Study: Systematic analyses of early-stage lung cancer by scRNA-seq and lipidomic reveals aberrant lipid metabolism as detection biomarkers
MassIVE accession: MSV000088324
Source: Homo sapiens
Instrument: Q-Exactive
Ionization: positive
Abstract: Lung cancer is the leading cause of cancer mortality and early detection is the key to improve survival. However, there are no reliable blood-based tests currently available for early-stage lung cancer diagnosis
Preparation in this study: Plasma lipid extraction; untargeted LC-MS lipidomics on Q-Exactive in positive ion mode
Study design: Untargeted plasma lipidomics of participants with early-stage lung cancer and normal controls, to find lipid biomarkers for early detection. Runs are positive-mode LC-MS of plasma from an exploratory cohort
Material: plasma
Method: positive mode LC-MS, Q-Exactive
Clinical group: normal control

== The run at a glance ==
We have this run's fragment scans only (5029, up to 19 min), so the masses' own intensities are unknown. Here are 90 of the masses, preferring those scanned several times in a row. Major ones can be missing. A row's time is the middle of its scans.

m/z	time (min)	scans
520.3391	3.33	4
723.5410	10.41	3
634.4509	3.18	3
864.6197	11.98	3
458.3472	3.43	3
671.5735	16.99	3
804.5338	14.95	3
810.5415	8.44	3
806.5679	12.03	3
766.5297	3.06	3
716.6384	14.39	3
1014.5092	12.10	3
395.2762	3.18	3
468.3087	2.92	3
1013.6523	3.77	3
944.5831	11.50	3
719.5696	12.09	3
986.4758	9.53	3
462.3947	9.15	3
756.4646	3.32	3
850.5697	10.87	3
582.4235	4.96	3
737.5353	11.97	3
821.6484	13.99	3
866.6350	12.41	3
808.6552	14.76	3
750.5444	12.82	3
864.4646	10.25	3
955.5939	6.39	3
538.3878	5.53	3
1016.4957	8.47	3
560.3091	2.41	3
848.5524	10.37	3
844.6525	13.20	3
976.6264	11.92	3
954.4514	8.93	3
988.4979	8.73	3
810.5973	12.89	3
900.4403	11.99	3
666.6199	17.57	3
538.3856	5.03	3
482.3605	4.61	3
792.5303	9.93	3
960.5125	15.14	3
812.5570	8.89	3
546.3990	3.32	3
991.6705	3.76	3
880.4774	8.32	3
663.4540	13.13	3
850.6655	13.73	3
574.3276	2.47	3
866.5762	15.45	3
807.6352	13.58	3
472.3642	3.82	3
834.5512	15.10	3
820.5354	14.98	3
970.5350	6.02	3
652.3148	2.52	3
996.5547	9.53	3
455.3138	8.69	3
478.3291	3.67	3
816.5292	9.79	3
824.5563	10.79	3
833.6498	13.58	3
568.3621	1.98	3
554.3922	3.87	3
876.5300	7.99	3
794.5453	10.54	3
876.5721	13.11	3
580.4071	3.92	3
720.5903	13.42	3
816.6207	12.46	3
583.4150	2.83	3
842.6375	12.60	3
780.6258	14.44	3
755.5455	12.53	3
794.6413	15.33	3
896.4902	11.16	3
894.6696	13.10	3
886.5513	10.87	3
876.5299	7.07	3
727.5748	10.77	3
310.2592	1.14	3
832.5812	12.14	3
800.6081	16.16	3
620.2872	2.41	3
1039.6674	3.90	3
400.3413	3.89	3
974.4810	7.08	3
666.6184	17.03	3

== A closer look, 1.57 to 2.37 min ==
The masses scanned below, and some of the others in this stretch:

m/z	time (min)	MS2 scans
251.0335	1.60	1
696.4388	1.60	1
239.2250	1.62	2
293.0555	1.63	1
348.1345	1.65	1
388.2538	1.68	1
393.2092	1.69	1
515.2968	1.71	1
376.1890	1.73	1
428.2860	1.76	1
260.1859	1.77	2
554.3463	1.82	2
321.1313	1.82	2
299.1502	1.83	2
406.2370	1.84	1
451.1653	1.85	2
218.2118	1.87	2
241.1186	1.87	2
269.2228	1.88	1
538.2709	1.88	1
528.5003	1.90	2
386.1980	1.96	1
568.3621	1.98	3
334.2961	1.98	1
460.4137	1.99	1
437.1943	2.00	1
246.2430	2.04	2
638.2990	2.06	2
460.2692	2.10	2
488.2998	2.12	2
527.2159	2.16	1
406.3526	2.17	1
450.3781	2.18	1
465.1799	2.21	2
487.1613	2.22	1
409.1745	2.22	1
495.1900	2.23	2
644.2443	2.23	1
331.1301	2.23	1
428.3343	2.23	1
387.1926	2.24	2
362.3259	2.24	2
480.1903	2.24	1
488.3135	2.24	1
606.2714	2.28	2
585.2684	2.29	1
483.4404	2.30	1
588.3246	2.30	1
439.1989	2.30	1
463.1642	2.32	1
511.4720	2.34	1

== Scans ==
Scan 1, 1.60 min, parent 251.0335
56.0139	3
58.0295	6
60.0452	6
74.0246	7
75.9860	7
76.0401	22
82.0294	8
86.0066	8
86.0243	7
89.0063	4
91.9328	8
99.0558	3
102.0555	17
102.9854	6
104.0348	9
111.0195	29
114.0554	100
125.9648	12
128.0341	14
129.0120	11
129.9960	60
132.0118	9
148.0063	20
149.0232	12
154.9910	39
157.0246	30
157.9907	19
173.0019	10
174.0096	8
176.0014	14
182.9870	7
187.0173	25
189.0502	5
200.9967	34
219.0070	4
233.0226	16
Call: C7H11N2O6S+; most likely C7H10N2O6S as [M+H]+. No structure assigned. Class: Carboxylic acids and derivatives.
Peak assignments: 58.0295: C2H4NO+ loss of C5H7NO5S; 60.0452: C2H6NO+ loss of C5H5NO5S; 74.0246: C2H4NO2+ loss of C5H7NO4S; 75.9860: CH2NOS+ loss of C6H9NO5; 76.0401: C2H6NO2+ loss of C5H5NO4S; 82.0294: C4H4NO+ loss of C3H7NO5S; 86.0066: C3H4NS+ loss of C4H7NO6; 86.0243: C3H4NO2+ loss of C4H7NO4S; 102.0555: C4H8NO2+ loss of C3H3NO4S; 102.9854: C3H3O2S+ loss of C4H8N2O4; 104.0348: C3H6NO3+ loss of C4H5NO3S; 111.0195: C4H3N2O2+ loss of C3H8O4S; 114.0554: C5H8NO2+ loss of C2H3NO4S; 125.9648: C4NO2S+; 128.0341: C5H6NO3+ loss of C2H5NO3S; 129.0120: C4H5N2OS+ loss of C3H6O5; 129.9960: C4H4NO2S+ loss of C3H7NO4; 132.0118: C4H6NO2S+ loss of C3H5NO4; 148.0063: C4H6NO3S+ loss of C3H5NO3; 154.9910: C5H3N2O2S+; 157.0246: C5H5N2O4+ loss of C2H6O2S; 157.9907: C5H4NO3S+ loss of C2H7NO3; 173.0019: C5H5N2O3S+ loss of C2H6O3; 176.0014: C5H6NO4S+ loss of C2H5NO2; 187.0173: C6H7N2O3S+ loss of CH2O2 + H2O; 189.0502: C6H9N2O5+ loss of CH2OS; 200.9967: C6H5N2O4S+; 233.0226: C7H9N2O5S+ loss of H2O

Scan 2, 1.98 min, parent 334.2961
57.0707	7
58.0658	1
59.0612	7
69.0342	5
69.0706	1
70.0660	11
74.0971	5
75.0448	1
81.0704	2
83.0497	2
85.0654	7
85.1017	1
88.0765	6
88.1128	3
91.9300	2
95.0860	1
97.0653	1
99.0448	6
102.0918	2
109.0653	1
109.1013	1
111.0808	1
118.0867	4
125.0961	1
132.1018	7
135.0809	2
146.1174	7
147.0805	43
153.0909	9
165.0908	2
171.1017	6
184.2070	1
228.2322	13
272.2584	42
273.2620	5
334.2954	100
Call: Best ion formula, uncertain: C18H40NO4+.
Peak assignments: 57.0707: C4H9+; 69.0342: C4H5O+; 70.0660: C4H8N+; 74.0971: C4H12N+; 81.0704: C6H9+; 85.0654: C5H9O+; 88.0765: C4H10NO+; 88.1128: C5H14N+; 99.0448: C5H7O2+; 118.0867: C5H12NO2+; 132.1018: C6H14NO2+; 146.1174: C7H16NO2+ loss of C11H24O2; 153.0909: C9H13O2+; 171.1017: C9H15O3+; 228.2322: C14H30NO+ loss of C4H10O3; 272.2584: C16H34NO2+ loss of C2H6O2; 334.2954: C18H40NO4+ precursor
Ranked candidates: CCCCCCCCCC[N+](CCO)(CCO)CCOCCO as [M]+ (in silico) (12%); 2-[2-[decyl-[2-(2-hydroxyethoxy)ethyl]amino]ethoxy]ethanol, CCCCCCCCCCN(CCOCCO)CCOCCO as [M+H]+ (7%); none of these (81%)

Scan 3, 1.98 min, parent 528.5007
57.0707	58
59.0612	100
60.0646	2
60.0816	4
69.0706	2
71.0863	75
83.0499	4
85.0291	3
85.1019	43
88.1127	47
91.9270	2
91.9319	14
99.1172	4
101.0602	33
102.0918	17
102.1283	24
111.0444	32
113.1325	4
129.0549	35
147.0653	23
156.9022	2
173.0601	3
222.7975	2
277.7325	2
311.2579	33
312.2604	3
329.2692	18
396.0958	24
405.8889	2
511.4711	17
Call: Composition C32H66NO4+; not identified further. Class: Fatty Acyls.
Peak assignments: 57.0707: C4H9+; 71.0863: C5H11+; 85.1019: C6H13+; 101.0602: C5H9O2+; 111.0444: C6H7O2+; 129.0549: C6H9O3+; 147.0653: C6H11O4+; 329.2692: C19H37O4+ loss of C13H29N; 511.4711: C32H63O4+ loss of NH3

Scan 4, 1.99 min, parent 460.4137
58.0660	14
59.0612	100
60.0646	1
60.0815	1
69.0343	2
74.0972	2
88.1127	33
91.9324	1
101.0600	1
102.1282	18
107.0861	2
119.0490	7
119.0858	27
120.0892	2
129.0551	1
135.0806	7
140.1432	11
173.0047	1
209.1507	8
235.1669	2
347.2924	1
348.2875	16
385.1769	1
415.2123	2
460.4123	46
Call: Best ion formula, uncertain: C30H54NO2+. This spectrum alone may not be enough to confirm it.

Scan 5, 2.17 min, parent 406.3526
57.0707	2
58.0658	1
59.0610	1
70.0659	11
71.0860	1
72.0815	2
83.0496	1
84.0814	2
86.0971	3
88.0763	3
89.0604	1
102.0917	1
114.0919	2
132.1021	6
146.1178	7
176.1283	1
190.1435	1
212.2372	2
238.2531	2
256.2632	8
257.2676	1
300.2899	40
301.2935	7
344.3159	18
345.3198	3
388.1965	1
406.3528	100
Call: Tentatively CCCCCCCCCCCCN(CCOCCO)CCOCCOCCO or a related isomer (C22H47NO5, [M+H]+). Class: Organonitrogen compounds.
Peak assignments: 57.0707: C4H9+; 70.0659: C4H8N+; 84.0814: C5H10N+; 86.0971: C5H12N+; 88.0763: C4H10NO+; 114.0919: C6H12NO+; 132.1021: C6H14NO2+; 146.1178: C7H16NO2+; 212.2372: C14H30N+ loss of C8H18O5; 256.2632: C16H34NO+ loss of C6H14O4; 300.2899: C18H38NO2+ loss of C4H10O3; 344.3159: C20H42NO3+ loss of C2H6O2; 406.3528: C22H48NO5+ precursor

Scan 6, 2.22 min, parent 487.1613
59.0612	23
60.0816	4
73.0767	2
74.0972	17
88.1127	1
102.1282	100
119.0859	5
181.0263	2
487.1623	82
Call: Best ion formula, uncertain: C20H34NaO8P2+. This ion alone may not settle the call. Some main peaks are unassigned, so the spectrum may be mixed.

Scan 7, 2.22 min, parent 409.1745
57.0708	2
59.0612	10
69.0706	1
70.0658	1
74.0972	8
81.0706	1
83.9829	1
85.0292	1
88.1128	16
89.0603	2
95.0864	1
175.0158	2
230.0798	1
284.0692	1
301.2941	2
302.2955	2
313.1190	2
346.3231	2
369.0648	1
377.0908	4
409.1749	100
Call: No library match. Formula candidates: C23H25N2O5+ 0.21. Fragments with one fitting formula: 95.0864 C7H11+, 89.0603 C4H9O2+, 88.1128 C5H14N+, 85.0292 C4H5O2+, 81.0706 C6H9+, 74.0972 C4H12N+, 70.0658 C4H8N+, 69.0706 C5H9+, 59.0612 C2H7N2+, 57.0708 C4H9+.

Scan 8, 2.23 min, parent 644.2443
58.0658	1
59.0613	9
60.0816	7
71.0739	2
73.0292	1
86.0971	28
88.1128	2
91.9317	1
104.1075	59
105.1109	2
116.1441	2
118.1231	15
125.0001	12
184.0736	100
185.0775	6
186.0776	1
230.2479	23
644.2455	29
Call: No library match. No confident formula. Fragments with one fitting formula: 118.1231 C6H16NO+, 104.1075 C5H14NO+, 86.0971 C5H12N+, 60.0816 C3H10N+, 59.0613 C2H7N2+. Often a marker: 104.1075 (choline); isomers are possible.

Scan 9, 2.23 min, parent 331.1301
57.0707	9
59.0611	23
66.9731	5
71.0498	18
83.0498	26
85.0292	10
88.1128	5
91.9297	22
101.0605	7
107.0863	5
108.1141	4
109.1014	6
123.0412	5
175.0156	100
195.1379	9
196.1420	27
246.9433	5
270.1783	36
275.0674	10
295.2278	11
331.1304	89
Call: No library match. No confident formula. Fragments with one fitting formula: 107.0863 C8H11+, 85.0292 C4H5O2+, 59.0611 C2H7N2+, 57.0707 C4H9+.

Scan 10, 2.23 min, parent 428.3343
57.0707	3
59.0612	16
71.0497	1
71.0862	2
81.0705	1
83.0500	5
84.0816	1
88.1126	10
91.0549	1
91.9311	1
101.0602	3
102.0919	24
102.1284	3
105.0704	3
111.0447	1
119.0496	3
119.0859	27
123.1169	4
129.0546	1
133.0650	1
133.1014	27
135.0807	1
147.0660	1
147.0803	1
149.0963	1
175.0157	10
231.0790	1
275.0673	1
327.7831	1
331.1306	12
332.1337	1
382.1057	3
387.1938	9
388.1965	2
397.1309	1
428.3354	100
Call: Comes out with scan 5, and the two masses fit one molecule, C22H47NO5, as [M+H]+ there and [M+Na]+ here. So this ion is probably C22H47NNaO5+.
Peak assignments: 57.0707: C4H9+; 71.0862: C5H11+; 81.0705: C6H9+; 83.0500: C5H7O+; 88.1126: C5H14N+; 101.0602: C5H9O2+; 102.0919: C5H12NO+; 102.1284: C6H16N+; 105.0704: C8H9+; 119.0496: C8H7O+; 119.0859: C9H11+; 123.1169: C9H15+; 133.1014: C10H13+; 149.0963: C10H13O+; 428.3354: C22H47NNaO5+ precursor

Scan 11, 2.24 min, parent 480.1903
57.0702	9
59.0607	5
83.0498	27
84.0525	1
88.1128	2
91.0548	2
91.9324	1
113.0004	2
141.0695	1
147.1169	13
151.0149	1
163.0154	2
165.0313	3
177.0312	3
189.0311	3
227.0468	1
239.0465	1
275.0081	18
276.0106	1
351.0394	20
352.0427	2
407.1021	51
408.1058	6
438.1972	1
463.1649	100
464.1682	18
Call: Best ion formula, uncertain: C20H36NO8P2+.
Peak assignments: 57.0702: C4H9+; 83.0498: C5H7O+; 147.1169: C11H15+; 275.0081: C6H13O8P2+; 351.0394: C12H17O8P2+ loss of C8H19N; 407.1021: C16H25O8P2+ loss of C4H11N; 463.1649: C20H33O8P2+ loss of NH3
Ranked candidates for C20H32O8P2 [M+NH4]+: COP1(=O)OCC2(CO1)COP(=O)(Oc1ccc(C(C)(C)C)cc1C(C)(C)C)OC2 (in silico) (12%); none of these (88%)

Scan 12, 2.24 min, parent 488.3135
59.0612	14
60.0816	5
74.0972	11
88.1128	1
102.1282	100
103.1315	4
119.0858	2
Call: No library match. No confident formula. Fragments with one fitting formula: 102.1282 C6H16N+, 74.0972 C4H12N+, 59.0612 C2H7N2+.

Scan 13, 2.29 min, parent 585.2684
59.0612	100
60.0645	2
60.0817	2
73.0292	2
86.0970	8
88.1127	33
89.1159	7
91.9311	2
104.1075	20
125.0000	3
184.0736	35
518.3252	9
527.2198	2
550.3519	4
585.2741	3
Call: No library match. No confident formula. Fragments with one fitting formula: 104.1075 C5H14NO+, 88.1127 C5H14N+, 86.0970 C5H12N+, 59.0612 C2H7N2+. Often a marker: 104.1075 (choline); isomers are possible.

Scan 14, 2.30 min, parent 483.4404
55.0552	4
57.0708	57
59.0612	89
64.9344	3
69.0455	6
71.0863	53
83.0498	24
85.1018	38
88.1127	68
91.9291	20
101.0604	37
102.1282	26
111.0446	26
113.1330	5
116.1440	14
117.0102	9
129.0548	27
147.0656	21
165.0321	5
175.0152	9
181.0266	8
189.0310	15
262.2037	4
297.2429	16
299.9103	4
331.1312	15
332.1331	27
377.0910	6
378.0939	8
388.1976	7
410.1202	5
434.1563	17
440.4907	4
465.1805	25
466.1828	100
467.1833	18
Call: C30H59O4+; most likely C30H58O4 as [M+H]+. No structure assigned. Some main peaks are unassigned, so the spectrum may be mixed.

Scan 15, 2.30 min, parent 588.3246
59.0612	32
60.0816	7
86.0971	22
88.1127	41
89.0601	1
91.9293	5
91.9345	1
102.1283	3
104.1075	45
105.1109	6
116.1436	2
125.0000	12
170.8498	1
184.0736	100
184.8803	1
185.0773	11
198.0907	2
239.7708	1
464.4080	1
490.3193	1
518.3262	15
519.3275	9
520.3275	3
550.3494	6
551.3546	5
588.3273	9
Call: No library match. No confident formula. Fragments with one fitting formula: 104.1075 C5H14NO+, 88.1127 C5H14N+, 86.0971 C5H12N+, 60.0816 C3H10N+, 59.0612 C2H7N2+. Often a marker: 104.1075 (choline); isomers are possible.

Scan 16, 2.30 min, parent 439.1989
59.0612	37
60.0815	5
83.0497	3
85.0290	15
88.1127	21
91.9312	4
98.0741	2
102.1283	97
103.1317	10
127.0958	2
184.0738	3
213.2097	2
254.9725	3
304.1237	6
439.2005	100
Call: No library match. Formula candidates: C23H27N4O5+ 0.09. Fragments with one fitting formula: 102.1283 C6H16N+, 88.1127 C5H14N+, 85.0290 C4H5O2+, 59.0612 C2H7N2+. Often a marker: 85.0290 (the acylcarnitine marker); isomers are possible.

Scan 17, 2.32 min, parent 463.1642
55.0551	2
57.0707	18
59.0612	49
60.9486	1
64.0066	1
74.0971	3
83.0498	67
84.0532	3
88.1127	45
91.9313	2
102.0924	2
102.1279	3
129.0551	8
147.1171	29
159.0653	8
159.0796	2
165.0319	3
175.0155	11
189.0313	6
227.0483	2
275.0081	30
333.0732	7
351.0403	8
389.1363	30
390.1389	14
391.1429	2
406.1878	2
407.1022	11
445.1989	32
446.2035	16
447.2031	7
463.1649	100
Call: Best ion formula, uncertain: C20H33O8P2+. This scan alone may not settle the call.
Peak assignments: 57.0707: C4H9+; 83.0498: C5H7O+; 129.0551: C6H9O3+; 147.1171: C11H15+; 159.0653: C7H11O4+; 175.0155: C6H8O4P+; 189.0313: C7H10O4P+; 275.0081: C6H13O8P2+ loss of C14H20; 351.0403: C12H17O8P2+ loss of C8H16; 407.1022: C16H25O8P2+ loss of C4H8; 463.1649: C20H33O8P2+ precursor
Ranked candidates for C20H32O8P2 [M+H]+: COP1(=O)OCC2(CO1)COP(=O)(Oc1ccc(C(C)(C)C)cc1C(C)(C)C)OC2 (in silico) (10%); none of these (90%)

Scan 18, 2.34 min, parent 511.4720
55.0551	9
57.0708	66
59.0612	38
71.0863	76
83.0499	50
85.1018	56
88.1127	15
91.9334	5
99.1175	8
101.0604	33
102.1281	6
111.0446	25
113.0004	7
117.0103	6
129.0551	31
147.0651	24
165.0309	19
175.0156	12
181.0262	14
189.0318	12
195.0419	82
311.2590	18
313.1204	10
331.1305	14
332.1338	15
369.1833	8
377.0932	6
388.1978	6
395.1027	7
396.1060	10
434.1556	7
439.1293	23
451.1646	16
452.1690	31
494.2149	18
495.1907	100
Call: Best ion formula, uncertain: C32H63O4+. Some main peaks are unassigned, so the spectrum may be mixed.

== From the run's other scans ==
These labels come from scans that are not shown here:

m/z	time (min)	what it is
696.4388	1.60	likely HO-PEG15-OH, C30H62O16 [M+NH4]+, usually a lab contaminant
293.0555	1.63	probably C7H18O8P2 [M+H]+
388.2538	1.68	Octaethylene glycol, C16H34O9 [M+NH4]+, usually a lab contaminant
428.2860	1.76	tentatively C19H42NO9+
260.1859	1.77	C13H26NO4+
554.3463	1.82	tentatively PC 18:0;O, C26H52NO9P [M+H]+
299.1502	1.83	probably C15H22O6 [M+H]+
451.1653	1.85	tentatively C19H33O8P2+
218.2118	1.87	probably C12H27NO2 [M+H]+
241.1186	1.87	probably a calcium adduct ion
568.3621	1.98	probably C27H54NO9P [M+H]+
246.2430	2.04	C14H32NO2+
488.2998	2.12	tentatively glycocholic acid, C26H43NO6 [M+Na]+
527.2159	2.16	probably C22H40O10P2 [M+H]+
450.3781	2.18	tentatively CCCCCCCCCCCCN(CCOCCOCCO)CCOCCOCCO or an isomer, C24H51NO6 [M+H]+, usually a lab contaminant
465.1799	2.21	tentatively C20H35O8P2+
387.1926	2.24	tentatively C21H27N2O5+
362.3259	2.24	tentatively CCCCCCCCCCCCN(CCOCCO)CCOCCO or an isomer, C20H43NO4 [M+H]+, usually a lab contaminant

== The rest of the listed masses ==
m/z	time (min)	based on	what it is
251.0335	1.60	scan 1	probably C7H10N2O6S [M+H]+
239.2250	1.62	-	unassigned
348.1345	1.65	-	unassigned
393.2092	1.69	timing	probably [M+Na]+ of the molecule that gives 388.2538 (Octaethylene glycol), usually a lab contaminant
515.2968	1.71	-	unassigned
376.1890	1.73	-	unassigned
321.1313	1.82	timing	probably [M+Na]+ of the molecule that gives 299.1502 (C15H22O6)
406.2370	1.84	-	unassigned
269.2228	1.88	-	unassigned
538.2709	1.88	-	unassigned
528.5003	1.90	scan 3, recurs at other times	C32H66NO4+ (perhaps background, or a peak's tail)
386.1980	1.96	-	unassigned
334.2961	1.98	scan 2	tentatively C18H40NO4+
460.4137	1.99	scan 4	tentatively C30H54NO2+
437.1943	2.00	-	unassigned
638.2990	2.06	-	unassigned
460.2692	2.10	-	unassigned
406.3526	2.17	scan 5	tentatively CCCCCCCCCCCCN(CCOCCO)CCOCCOCCO or an isomer, C22H47NO5 [M+H]+, usually a lab contaminant
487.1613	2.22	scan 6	tentatively C20H34NaO8P2+ (the spectrum may be mixed)
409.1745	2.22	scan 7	unassigned
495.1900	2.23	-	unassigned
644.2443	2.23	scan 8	unassigned
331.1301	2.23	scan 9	unassigned
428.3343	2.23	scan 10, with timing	probably [M+Na]+ of the molecule that gives 406.3526 (tentatively CCCCCCCCCCCCN(CCOCCO)CCOCCOCCO or an isomer), usually a lab contaminant
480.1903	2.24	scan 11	tentatively C20H36NO8P2+
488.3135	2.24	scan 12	unassigned
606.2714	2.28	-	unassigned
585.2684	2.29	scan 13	unassigned
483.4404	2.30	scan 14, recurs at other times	probably C30H58O4 [M+H]+ (the spectrum may be mixed) (perhaps background, or a peak's tail)
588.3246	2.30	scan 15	unassigned
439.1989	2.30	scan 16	unassigned
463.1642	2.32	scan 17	tentatively C20H33O8P2+
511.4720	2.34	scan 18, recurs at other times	tentatively C32H63O4+ (the spectrum may be mixed) (perhaps background, or a peak's tail)

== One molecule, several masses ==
- At 1.68 min, 2 masses probably come from one molecule, Octaethylene glycol (C16H34O9), usually a lab contaminant: 388.2538 [M+NH4]+ and 393.2092 [M+Na]+.
- At 1.83 min, 2 masses probably come from one molecule, C15H22O6: 299.1502 [M+H]+ and 321.1313 [M+Na]+.
- At 2.17 min, 2 masses probably come from one molecule, tentatively CCCCCCCCCCCCN(CCOCCO)CCOCCOCCO or an isomer (C22H47NO5), usually a lab contaminant: 406.3526 [M+H]+ and 428.3343 [M+Na]+.